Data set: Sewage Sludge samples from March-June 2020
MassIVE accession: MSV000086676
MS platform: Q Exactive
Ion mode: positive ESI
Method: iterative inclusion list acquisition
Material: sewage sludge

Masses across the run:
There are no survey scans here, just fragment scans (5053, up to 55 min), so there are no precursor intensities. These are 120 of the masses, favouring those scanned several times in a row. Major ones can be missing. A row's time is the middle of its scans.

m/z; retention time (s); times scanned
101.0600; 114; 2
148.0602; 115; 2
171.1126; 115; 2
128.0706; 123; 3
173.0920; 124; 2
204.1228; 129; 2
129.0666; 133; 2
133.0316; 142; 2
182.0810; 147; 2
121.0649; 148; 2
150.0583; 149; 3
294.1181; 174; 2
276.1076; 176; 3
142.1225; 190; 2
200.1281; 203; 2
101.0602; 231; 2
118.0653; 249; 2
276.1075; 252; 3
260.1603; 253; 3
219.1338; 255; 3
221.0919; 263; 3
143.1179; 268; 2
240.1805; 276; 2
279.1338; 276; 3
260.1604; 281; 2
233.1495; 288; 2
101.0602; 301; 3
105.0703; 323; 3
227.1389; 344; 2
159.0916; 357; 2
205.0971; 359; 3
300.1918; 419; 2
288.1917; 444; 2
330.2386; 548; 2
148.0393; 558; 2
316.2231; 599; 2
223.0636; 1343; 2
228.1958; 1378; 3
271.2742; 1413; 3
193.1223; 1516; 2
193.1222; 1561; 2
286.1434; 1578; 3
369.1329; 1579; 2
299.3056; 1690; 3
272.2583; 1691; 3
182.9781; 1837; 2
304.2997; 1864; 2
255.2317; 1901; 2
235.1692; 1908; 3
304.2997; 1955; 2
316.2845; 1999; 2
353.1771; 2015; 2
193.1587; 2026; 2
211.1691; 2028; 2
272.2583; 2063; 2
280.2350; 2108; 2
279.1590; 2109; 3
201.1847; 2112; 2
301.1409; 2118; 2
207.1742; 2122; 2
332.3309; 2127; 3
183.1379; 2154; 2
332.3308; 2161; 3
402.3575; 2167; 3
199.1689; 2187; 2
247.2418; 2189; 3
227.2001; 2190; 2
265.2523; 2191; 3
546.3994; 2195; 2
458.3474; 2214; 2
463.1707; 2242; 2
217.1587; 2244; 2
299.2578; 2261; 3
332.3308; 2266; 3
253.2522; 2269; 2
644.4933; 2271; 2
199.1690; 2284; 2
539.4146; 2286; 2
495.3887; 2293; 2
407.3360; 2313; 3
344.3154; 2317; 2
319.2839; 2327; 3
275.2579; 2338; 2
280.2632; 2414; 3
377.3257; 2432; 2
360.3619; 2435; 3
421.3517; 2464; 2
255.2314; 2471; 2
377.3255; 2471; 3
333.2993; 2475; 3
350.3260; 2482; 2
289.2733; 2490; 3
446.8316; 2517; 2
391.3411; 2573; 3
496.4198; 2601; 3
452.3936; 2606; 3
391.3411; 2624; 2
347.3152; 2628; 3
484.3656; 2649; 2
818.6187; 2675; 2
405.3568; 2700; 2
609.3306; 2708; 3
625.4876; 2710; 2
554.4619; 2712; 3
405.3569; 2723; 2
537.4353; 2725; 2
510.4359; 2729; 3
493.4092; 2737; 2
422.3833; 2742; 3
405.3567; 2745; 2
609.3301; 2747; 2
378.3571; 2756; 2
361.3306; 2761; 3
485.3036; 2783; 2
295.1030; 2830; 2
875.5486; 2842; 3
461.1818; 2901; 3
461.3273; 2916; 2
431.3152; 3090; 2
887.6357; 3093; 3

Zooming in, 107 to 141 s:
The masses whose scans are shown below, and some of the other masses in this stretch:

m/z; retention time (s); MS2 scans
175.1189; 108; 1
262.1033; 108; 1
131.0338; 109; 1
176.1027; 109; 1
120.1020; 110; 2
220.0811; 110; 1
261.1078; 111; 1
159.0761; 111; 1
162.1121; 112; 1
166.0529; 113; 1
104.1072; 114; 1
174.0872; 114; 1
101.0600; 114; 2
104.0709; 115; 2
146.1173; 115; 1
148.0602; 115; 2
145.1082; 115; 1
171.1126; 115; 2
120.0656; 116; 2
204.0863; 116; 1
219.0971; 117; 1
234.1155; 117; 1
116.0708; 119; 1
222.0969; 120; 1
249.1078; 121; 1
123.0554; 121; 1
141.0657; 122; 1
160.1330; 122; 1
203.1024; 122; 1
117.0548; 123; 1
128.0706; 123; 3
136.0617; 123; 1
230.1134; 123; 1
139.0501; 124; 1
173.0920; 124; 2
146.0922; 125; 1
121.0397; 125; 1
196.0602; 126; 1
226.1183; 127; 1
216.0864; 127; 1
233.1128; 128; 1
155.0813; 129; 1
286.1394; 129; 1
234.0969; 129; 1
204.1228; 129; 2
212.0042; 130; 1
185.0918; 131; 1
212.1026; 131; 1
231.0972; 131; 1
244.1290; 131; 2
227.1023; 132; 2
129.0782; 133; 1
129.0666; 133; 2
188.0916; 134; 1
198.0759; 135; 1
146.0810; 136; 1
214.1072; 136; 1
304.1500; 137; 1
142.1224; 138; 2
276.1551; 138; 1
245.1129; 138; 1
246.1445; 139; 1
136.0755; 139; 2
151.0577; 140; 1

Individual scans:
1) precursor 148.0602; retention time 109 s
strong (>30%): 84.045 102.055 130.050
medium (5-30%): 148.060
[M+H]+ of glutamic acid (C5H9NO4); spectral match. NC(CCC(=O)O)C(=O)O. Belongs to Carboxylic acids and derivatives.

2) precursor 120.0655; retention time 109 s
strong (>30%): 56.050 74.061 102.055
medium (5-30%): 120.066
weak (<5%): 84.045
C4H10NO3+; most likely C4H9NO3 as [M+H]+. No structure assigned. (p = 1.00). Class: Carboxylic acids and derivatives.
Candidates for C4H9NO3 [M+H]+, with the chance of each: threonine, CC(O)C(N)C(=O)O, p=14% | not listed, p=86%

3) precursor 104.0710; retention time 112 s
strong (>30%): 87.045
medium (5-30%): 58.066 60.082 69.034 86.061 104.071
[M+H]+ of gamma-Aminobutyric acid (C4H9NO2); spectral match. O=C(O)CCCN. Compound class: Carboxylic acids and derivatives.

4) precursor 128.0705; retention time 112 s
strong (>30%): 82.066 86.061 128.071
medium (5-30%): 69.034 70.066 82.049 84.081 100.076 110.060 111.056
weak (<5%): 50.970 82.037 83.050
Ion formula C6H10NO2+; adduct and structure open. (p = 0.99)

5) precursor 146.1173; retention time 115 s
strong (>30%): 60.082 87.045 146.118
Tentatively Deoxycarnitine, C[N+](C)(C)CCCC(=O)O (C7H16NO2, [M]+). (p = 0.62).
Candidates for C7H16NO2 [M]+, with the chance of each: Deoxycarnitine, C[N+](C)(C)CCCC(=O)O, p=62% | Acetylcholine, CC(=O)OCC[N+](C)(C)C, p=10% | not listed, p=28%

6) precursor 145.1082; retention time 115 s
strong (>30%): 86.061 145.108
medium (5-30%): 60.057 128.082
Likely 4-guanidinobutanamide, NC(=O)CCCN=C(N)N (C5H12N4O, [M+H]+). (p = 0.82).
Candidates for C5H12N4O [M+H]+, with the chance of each: 4-guanidinobutanamide, NC(=O)CCCN=C(N)N, p=82% | not listed, p=18%

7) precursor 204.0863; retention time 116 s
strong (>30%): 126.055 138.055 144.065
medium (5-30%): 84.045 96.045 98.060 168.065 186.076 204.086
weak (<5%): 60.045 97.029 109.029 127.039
Ion formula C8H14NO5+; adduct and structure open. (p = 1.00)

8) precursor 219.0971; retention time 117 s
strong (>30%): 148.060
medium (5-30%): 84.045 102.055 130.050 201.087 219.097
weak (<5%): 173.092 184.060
[M+H]+ of C8H14N2O5; probably Alanine glutamate, CC(N)C(=O)NC(CCC(=O)O)C(=O)O or a near isomer. (p = 0.82) Class: Carboxylic acids and derivatives.

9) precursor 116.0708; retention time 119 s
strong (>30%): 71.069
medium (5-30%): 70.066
Ion formula C5H10NO2+; adduct and structure open. May be an in-source fragment. Much of the strong signal is not assigned to this ion.

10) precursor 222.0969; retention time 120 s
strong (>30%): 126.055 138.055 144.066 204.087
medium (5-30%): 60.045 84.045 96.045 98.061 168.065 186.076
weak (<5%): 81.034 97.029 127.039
Putatively N-acetylglucosamine (C8H15NO6, [M+H]+): CC(O)=NC1C(O)OC(CO)C(O)C1O Could also be N-Acetyl-D-Mannosamine (CC(=O)NC(C=O)C(O)C(O)C(O)CO). Belongs to Organooxygen compounds.

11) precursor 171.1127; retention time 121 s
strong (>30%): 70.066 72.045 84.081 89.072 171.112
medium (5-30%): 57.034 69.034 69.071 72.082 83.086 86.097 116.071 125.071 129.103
Ion formula C8H15N2O2+; adduct and structure open. (p = 0.98)

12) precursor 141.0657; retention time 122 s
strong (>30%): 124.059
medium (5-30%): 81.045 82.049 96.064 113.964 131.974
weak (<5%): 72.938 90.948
Ion formula C6H9N2O2+; adduct and structure open. Much of the strong signal is not assigned to this ion.

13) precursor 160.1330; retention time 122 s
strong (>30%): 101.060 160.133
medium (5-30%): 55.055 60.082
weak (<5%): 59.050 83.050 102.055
Ion formula C8H18NO2+; adduct and structure open. (p = 1.00)

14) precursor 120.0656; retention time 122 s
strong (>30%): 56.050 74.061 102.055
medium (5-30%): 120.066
Ion formula C4H10NO3+; adduct and structure open. (p = 1.00) Class: Carboxylic acids and derivatives.

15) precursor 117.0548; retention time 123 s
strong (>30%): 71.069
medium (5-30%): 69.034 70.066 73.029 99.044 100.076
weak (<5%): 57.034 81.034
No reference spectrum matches. Formula: undetermined. Low-mass fragments fit 99.044 C5H7O2+.

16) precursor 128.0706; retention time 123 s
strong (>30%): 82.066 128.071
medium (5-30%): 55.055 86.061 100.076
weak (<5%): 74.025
Ion formula C6H10NO2+; adduct and structure open. (p = 1.00)

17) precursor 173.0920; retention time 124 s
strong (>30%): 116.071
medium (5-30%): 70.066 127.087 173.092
[M+H]+ of C7H12N2O3: Glycyl-L-proline, NCC(=O)N1CCCC1C(=O)O, or an isomer much like it. (p = 0.90)

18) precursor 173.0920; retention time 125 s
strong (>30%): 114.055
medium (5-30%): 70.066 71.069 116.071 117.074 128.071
C7H13N2O3+; most likely C7H12N2O3 as [M+H]+. No structure assigned. (p = 0.93).
Candidates for C7H12N2O3 [M+H]+, with the chance of each: Glycyl-L-proline, NCC(=O)N1CCCC1C(=O)O, p=25% | not listed, p=75%

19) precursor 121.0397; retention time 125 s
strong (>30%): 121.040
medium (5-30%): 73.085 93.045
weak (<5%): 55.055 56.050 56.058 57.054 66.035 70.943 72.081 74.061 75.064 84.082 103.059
Urocanic acid, O=C(O)C=Cc1cnc[nH]1; C6H6N2O2, [M+H-H2O]+. No standard was run. (p = 0.91). Class: Azoles.
Candidates for C6H6N2O2 [M+H-H2O]+, with the chance of each: Urocanic acid, O=C(O)C=Cc1cnc[nH]1, p=91% | not listed, p=9%

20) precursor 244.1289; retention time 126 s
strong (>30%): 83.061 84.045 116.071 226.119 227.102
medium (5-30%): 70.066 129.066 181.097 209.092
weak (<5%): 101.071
[M+H]+ of C10H17N3O4; a weak lead is glutaminylproline, NC(=O)CCC(N)C(=O)N1CCCC1C(=O)O or something close to it. (p = 0.61) Class: Carboxylic acids and derivatives.

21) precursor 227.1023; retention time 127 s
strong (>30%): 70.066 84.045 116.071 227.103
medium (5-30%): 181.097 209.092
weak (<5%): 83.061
Elutes with scan 20, and together they fit one molecule, C10H17N3O4, as [M+H]+ there and [M+H-NH3]+ here. From this scan alone: [M+H]+ of PyroGlu-Pro (C10H14N2O4); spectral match. O=C1CCC(C(=O)N2CCCC2C(=O)O)N1 No standard was run, so an isomer is possible. Belongs to Organic acids and derivatives > Carboxylic acids and derivatives.

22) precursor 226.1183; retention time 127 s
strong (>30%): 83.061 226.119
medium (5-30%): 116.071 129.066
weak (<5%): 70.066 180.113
Comes out with scan 20, and together they fit one molecule, C10H17N3O4, as [M+H]+ there and [M+H-H2O]+ here. So this ion is probably C10H16N3O3+.

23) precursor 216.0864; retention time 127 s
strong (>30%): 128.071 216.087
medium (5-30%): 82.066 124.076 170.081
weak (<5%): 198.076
Ion formula C9H14NO5+; adduct and structure open. (p = 1.00)

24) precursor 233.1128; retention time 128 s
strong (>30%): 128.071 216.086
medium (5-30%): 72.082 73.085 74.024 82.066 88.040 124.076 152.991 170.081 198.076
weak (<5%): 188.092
Ion formula C9H17N2O5+; adduct and structure open. (p = 0.98)

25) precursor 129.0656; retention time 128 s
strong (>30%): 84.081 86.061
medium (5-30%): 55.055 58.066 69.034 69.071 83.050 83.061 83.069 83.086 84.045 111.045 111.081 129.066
Ion formula C5H9N2O2+; adduct and structure open. May be an in-source fragment. (p = 0.99)

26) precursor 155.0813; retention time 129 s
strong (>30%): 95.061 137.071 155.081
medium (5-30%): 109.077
Ion formula C7H11N2O2+; adduct and structure open. May be an in-source fragment. (p = 1.00)

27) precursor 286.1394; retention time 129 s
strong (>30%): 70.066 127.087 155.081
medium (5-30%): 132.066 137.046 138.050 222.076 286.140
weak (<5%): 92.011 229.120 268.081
[M+H]+ of C12H19N3O5; probably Glycyl-prolyl-hydroxyproline, NCC(=O)N1CCCC1C(=O)N1CC(O)CC1C(=O)O or a near isomer. (p = 0.77) Class: Carboxylic acids and derivatives.

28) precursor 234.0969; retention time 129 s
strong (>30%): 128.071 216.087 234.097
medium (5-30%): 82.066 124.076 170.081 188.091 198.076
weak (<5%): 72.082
C9H16NO6+; most likely C9H15NO6 as [M+H]+. No structure assigned. (p = 0.99). Class: Carboxylic acids and derivatives.
Candidates for C9H15NO6 [M+H]+, with the chance of each: 2-[(1-carboxy-2-methylpropyl)amino]butanedioic acid, CC(C)C(NC(CC(=O)O)C(=O)O)C(=O)O, p=35% | 2-[[(1S)-1-carboxyethyl]amino]hexanedioic acid, CC(NC(CCCC(=O)O)C(=O)O)C(=O)O, p=8% | not listed, p=57%

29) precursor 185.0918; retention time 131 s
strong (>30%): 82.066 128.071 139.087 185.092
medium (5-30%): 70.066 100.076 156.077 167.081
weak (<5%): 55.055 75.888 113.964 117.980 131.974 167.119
Ion formula C8H13N2O3+; adduct and structure open. May be an in-source fragment. (p = 1.00)

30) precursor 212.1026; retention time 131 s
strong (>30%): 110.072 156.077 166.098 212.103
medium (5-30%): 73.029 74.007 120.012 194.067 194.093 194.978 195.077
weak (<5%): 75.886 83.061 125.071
C9H14N3O3+; most likely C9H13N3O3 as [M+H]+. No structure assigned. (p = 0.97)

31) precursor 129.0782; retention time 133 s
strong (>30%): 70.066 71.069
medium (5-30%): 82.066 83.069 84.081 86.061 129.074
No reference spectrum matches. Formula: undetermined. Low-mass fragments fit 86.061 C4H8NO+, 84.081 C5H10N+, 82.066 C5H8N+.

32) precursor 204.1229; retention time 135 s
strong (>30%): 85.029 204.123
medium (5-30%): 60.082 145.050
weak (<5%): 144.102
Ion formula C9H18NO4+; adduct and structure open. (p = 1.00)

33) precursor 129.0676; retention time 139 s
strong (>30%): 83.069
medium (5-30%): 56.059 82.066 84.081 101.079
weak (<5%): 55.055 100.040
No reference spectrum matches. Formula: undetermined. Low-mass fragments fit 82.066 C5H8N+.

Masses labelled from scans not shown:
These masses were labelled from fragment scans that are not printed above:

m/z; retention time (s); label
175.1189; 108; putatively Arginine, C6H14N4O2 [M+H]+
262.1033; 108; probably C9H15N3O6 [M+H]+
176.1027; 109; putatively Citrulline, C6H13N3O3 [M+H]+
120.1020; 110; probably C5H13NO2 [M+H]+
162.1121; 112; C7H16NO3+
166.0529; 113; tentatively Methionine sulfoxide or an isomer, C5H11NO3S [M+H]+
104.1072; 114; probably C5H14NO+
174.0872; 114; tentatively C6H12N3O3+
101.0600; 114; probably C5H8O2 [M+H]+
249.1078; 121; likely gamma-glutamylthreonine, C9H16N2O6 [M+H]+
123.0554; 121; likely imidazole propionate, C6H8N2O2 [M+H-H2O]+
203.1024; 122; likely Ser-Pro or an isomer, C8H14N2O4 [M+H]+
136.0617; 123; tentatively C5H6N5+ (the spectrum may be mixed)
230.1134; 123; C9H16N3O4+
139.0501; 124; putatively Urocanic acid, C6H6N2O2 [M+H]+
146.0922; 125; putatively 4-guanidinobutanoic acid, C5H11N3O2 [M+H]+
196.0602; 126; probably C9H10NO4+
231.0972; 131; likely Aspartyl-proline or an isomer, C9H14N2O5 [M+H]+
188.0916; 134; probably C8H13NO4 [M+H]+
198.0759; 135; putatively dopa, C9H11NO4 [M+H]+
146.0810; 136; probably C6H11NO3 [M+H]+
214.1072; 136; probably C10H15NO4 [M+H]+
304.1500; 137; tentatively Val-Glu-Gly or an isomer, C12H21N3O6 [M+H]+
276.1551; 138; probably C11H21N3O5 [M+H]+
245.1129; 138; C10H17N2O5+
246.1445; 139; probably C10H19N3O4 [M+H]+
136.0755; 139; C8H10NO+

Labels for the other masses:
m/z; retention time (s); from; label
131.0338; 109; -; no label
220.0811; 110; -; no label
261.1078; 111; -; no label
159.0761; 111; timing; probably [M+H-NH3]+ of the molecule that gives 176.1027 (putatively Citrulline)
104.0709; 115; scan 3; putatively gamma-Aminobutyric acid, C4H9NO2 [M+H]+
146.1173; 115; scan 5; tentatively Deoxycarnitine, C7H16NO2 [M]+
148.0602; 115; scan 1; putatively glutamic acid, C5H9NO4 [M+H]+
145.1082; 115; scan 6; likely 4-guanidinobutanamide, C5H12N4O [M+H]+
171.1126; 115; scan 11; C8H15N2O2+
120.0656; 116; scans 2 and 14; probably C4H9NO3 [M+H]+
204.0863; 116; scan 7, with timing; probably [M+H-H2O]+ of the molecule that gives 222.0969 (putatively N-acetylglucosamine or an isomer)
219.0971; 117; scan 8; likely Alanine glutamate or an isomer, C8H14N2O5 [M+H]+
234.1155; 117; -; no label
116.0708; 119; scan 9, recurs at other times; probably C5H10NO2+ (the spectrum may be mixed) (perhaps background, or a peak's tail)
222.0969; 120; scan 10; putatively N-acetylglucosamine or an isomer, C8H15NO6 [M+H]+
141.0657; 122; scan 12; probably C6H9N2O2+ (the spectrum may be mixed)
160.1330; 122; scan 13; C8H18NO2+
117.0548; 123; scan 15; no label
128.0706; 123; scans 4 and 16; C6H10NO2+
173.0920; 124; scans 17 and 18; Glycyl-L-proline or an isomer, C7H12N2O3 [M+H]+
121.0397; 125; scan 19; Urocanic acid, C6H6N2O2 [M+H-H2O]+
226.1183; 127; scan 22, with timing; probably [M+H-H2O]+ of the molecule that gives 244.1290 (tentatively glutaminylproline or an isomer)
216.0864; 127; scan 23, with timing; probably [M+H-H2O]+ of the molecule that gives 234.0969 (C9H15NO6)
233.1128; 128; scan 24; C9H17N2O5+
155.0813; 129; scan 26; C7H11N2O2+
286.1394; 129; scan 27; likely Glycyl-prolyl-hydroxyproline or an isomer, C12H19N3O5 [M+H]+
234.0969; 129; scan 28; probably C9H15NO6 [M+H]+
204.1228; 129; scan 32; C9H18NO4+
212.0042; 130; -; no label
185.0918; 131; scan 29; C8H13N2O3+
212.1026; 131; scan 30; probably C9H13N3O3 [M+H]+
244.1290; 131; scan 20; tentatively glutaminylproline or an isomer, C10H17N3O4 [M+H]+
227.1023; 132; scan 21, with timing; putatively PyroGlu-Pro, C10H14N2O4 [M+H]+, though it may just be [M+H-NH3]+ of the molecule that gives 244.1290 (tentatively glutaminylproline or an isomer)
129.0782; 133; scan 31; no label
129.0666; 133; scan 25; C5H9N2O2+
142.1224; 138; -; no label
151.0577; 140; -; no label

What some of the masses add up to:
- At 109 s, 2 masses probably come from one molecule, putatively Citrulline (C6H13N3O3): 176.1027 [M+H]+ and 159.0761 [M+H-NH3]+.
- At 120 s, 2 masses probably come from one molecule, putatively N-acetylglucosamine or an isomer (C8H15NO6): 222.0969 [M+H]+ and 204.0863 [M+H-H2O]+.
- At 129 s, 2 masses probably come from one molecule, C9H15NO6: 234.0969 [M+H]+ and 216.0864 [M+H-H2O]+.
- At 131 s, 2 masses probably come from one molecule, tentatively glutaminylproline or an isomer (C10H17N3O4): 244.1290 [M+H]+ and 226.1183 [M+H-H2O]+.